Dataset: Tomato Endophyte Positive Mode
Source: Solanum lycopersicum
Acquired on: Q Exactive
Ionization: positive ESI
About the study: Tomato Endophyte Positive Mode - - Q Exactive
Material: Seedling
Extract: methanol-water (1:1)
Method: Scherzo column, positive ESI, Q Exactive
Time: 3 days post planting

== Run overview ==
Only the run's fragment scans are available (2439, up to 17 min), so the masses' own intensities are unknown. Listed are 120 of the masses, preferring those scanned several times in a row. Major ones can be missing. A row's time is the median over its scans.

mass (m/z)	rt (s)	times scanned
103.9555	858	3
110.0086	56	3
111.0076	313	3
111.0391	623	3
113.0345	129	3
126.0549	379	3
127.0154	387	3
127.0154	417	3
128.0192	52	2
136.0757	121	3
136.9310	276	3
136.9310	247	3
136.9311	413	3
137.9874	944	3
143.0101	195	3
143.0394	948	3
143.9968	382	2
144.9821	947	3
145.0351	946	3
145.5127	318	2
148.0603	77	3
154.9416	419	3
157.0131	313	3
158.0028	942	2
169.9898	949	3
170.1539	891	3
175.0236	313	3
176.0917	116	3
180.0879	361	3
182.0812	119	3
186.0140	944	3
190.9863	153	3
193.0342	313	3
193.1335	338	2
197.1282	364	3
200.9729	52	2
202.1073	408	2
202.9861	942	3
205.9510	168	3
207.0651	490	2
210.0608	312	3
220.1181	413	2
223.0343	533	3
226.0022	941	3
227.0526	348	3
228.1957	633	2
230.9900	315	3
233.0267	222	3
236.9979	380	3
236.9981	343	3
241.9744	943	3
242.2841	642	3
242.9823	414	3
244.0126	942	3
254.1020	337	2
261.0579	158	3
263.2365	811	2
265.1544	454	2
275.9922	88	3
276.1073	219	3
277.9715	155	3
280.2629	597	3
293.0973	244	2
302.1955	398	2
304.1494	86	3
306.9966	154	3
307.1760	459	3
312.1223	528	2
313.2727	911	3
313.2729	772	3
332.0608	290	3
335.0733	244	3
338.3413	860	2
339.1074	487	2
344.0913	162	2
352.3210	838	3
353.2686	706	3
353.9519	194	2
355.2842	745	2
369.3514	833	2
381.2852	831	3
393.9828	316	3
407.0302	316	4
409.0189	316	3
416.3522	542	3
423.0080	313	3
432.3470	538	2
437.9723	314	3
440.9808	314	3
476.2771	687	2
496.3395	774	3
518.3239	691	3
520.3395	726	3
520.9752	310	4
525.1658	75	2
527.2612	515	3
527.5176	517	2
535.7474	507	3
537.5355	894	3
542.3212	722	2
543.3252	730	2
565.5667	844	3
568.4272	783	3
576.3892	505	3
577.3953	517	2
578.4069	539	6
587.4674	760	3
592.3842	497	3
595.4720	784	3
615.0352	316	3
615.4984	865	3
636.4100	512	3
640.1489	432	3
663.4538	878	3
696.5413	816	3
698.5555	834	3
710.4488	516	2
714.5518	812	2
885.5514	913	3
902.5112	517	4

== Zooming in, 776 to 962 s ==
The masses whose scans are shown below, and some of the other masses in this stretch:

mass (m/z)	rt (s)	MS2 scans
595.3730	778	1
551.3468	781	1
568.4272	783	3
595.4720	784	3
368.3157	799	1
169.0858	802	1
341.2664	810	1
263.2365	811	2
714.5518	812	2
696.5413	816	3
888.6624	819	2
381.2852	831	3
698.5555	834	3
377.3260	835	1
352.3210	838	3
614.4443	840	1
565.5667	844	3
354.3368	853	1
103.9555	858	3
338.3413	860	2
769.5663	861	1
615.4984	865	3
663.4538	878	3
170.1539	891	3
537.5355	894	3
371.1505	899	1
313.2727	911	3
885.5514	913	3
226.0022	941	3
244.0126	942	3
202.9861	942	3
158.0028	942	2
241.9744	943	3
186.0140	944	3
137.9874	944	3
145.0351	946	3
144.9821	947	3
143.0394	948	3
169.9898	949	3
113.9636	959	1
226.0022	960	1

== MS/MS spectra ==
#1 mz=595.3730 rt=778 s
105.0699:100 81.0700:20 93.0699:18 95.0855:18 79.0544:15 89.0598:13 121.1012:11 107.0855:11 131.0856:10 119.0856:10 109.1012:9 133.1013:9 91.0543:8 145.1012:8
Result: Small ions: 145.1012 C11H13+, 133.1013 C10H13+, 131.0856 C10H11+, 121.1012 C9H13+, 119.0856 C9H11+, 109.1012 C8H13+, 107.0855 C8H11+, 105.0699 C8H9+, 95.0855 C7H11+, 93.0699 C7H9+, 91.0543 C7H7+, 89.0598 C4H9O2+, 81.0700 C6H9+, 79.0544 C6H7+. Ranked ion formulas (unconfirmed): C35H51N2O6+ 0.30.

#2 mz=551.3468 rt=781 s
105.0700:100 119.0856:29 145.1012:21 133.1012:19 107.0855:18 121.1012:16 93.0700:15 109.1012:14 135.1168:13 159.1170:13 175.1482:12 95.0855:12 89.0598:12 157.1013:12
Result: Small ions: 159.1170 C12H15+, 157.1013 C12H13+, 145.1012 C11H13+, 135.1168 C10H15+, 133.1012 C10H13+, 121.1012 C9H13+, 119.0856 C9H11+, 109.1012 C8H13+, 107.0855 C8H11+, 105.0700 C8H9+, 95.0855 C7H11+, 93.0700 C7H9+, 89.0598 C4H9O2+. Ranked ion formulas (unconfirmed): C33H47N2O5+ 0.30.

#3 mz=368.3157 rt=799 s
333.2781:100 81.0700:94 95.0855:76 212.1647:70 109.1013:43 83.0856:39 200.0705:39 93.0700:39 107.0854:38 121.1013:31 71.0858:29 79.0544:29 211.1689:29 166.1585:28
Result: A weak lead: FA 20:1 amide of glycine, C22H41NO3, [M+H]+. Confidence 0.53.
Peak formulas, by exact mass:
71.0858 = C5H11+
79.0544 = C6H7+
81.0700 = C6H9+
83.0856 = C6H11+
93.0700 = C7H9+
95.0855 = C7H11+
107.0854 = C8H11+
109.1013 = C8H13+
121.1013 = C9H13+
166.1585 = C11H20N+
211.1689 = C13H23O2+
212.1647 = C12H22NO2+
333.2781 = C22H37O2+ (H2O + NH3 lost)

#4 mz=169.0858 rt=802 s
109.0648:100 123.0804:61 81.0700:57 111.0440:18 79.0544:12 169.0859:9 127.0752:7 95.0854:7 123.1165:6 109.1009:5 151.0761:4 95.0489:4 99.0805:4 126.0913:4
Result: Ion C9H13O3+, likely [M+H]+ of C9H12O3; structure open. Confidence 0.82.
Structure candidates for C9H12O3 [M+H]+, most likely first:
3-methyl-2-(3-oxobutyl)-2H-furan-5-one, CC(=O)CCC1OC(=O)C=C1C: 0.27
3,5-dimethyl-5-(2-oxopropyl)furan-2-one, CC(=O)CC1(C)C=C(C)C(=O)O1: 0.14
CC(=O)CCC1=C(C)COC1=O (in silico): 0.05
not listed: 0.54
Peak formulas, by exact mass:
79.0544 = C6H7+ (C3H6O3 lost)
81.0700 = C6H9+ (C3H4O3 lost)
95.0489 = C6H7O+ (C3H6O2 lost)
95.0854 = C7H11+ (C2H2O3 lost)
99.0805 = C6H11O+ (C3H2O2 lost)
109.0648 = C7H9O+ (C2H4O2 lost)
111.0440 = C6H7O2+ (C3H6O lost)
123.0804 = C8H11O+ (CH2O2 lost)
127.0752 = C7H11O2+ (C2H2O lost)
151.0761 = C9H11O2+ (H2O lost)
169.0859 = C9H13O3+ precursor

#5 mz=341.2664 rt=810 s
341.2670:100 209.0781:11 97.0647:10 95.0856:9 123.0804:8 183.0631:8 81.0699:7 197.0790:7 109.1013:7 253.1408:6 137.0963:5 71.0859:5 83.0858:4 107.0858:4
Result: Composition C18H38NaO4+; not identified further. Another ion of the same compound would help confirm this. Confidence 0.93.
Peak formulas, by exact mass:
71.0859 = C5H11+
81.0699 = C6H9+
83.0858 = C6H11+
95.0856 = C7H11+
97.0647 = C6H9O+
107.0858 = C8H11+
109.1013 = C8H13+
123.0804 = C8H11O+
137.0963 = C9H13O+
341.2670 = C18H38NaO4+ precursor

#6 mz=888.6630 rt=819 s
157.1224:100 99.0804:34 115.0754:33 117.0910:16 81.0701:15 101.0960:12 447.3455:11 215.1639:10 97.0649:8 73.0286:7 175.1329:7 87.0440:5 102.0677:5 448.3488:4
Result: Small ions: 157.1224 C9H17O2+, 117.0910 C6H13O2+, 115.0754 C6H11O2+, 101.0960 C6H13O+, 99.0804 C6H11O+, 97.0649 C6H9O+, 87.0440 C4H7O2+, 81.0701 C6H9+, 73.0286 C3H5O2+.

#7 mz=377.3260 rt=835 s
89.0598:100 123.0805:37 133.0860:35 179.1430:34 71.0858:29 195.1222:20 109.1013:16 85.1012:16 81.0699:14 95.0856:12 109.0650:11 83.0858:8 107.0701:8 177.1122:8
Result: [M+H]+ of C21H44O5; a weak lead is 2-[2-[2-(2-tridecoxyethoxy)ethoxy]ethoxy]ethanol, CCCCCCCCCCCCCOCCOCCOCCOCCO or something close to it. Confidence 0.57.
Peak formulas, by exact mass:
71.0858 = C5H11+
81.0699 = C6H9+
83.0858 = C6H11+
85.1012 = C6H13+
95.0856 = C7H11+
107.0701 = C4H11O3+
109.0650 = C7H9O+
109.1013 = C8H13+
123.0805 = C8H11O+
179.1430 = C12H19O+
195.1222 = C8H19O5+

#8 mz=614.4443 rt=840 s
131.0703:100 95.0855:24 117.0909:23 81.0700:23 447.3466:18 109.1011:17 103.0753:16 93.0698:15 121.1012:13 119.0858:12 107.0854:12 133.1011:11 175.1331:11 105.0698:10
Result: Small ions: 133.1011 C10H13+, 131.0703 C6H11O3+, 121.1012 C9H13+, 119.0858 C9H11+, 117.0909 C6H13O2+, 109.1011 C8H13+, 107.0854 C8H11+, 105.0698 C8H9+, 103.0753 C5H11O2+, 95.0855 C7H11+, 93.0698 C7H9+, 81.0700 C6H9+. Ranked ion formulas (unconfirmed): C34H64NO6S+ 0.19.

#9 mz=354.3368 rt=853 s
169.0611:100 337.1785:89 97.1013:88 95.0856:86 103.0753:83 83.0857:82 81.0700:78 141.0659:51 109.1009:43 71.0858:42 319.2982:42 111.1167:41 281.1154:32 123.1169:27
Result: Composition C22H44NO2+; not identified further. A better scan would help confirm this. Confidence 0.98.
Peak formulas, by exact mass:
71.0858 = C5H11+
81.0700 = C6H9+
83.0857 = C6H11+
95.0856 = C7H11+
97.1013 = C7H13+
103.0753 = C5H11O2+
109.1009 = C8H13+
111.1167 = C8H15+
123.1169 = C9H15+
319.2982 = C22H39O+ (H2O + NH3 lost)

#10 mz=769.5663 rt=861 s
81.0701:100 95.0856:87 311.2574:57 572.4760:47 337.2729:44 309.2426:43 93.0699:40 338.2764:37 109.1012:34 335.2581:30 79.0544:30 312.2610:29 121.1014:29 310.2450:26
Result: Small ions: 121.1014 C9H13+, 109.1012 C8H13+, 95.0856 C7H11+, 93.0699 C7H9+, 81.0701 C6H9+, 79.0544 C6H7+.

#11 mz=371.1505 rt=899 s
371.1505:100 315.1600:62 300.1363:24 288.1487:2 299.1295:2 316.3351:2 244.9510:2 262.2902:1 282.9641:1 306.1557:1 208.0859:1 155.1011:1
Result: Ranked ion formulas (unconfirmed): C22H19N4O2+ 0.24.

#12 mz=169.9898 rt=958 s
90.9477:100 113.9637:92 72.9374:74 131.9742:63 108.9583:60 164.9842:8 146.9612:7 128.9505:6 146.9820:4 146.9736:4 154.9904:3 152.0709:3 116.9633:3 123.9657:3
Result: Reads as inorganic or metal-containing ion. Confidence 0.80.

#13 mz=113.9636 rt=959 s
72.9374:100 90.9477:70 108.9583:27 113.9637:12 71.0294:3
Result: Likely iron adduct ion: FeC2H4NO+. Confidence 0.97.

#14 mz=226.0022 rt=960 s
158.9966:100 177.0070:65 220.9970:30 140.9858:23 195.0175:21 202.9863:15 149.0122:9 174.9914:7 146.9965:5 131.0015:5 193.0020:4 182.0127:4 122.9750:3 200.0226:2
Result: Reads as metal adduct ion. Confidence 0.77.

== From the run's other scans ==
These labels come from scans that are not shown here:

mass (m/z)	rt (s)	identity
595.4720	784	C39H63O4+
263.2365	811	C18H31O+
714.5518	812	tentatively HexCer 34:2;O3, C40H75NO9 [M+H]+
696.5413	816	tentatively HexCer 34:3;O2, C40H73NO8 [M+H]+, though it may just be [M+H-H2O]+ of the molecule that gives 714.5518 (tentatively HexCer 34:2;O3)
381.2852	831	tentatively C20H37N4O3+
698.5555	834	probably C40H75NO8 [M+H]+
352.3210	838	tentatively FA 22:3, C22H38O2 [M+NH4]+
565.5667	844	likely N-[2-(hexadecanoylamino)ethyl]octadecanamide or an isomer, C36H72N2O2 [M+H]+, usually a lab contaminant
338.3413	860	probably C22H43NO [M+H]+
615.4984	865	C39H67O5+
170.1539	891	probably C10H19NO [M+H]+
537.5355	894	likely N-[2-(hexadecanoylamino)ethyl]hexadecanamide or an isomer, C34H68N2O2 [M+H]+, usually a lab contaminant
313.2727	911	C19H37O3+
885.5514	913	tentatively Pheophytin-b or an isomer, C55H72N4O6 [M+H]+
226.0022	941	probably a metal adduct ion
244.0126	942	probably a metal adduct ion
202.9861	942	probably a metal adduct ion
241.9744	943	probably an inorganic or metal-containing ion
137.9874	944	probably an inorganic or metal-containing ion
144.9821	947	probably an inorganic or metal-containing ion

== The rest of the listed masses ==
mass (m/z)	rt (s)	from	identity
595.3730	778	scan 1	no label
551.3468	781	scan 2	no label
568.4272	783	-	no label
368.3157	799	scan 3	tentatively FA 20:1 amide of glycine, C22H41NO3 [M+H]+
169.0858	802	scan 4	probably C9H12O3 [M+H]+
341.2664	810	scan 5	probably C18H38NaO4+
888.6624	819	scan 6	no label
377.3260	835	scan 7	tentatively 2-[2-[2-(2-tridecoxyethoxy)ethoxy]ethoxy]ethanol or an isomer, C21H44O5 [M+H]+, usually a lab contaminant
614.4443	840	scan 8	no label
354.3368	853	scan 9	probably C22H44NO2+
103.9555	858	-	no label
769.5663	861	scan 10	no label
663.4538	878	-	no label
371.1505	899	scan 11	no label
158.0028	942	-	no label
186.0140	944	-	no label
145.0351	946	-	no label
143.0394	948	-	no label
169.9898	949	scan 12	probably an inorganic or metal-containing ion
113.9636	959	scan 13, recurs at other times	probably an iron adduct ion (perhaps background, or a peak's tail)
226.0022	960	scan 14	probably a metal adduct ion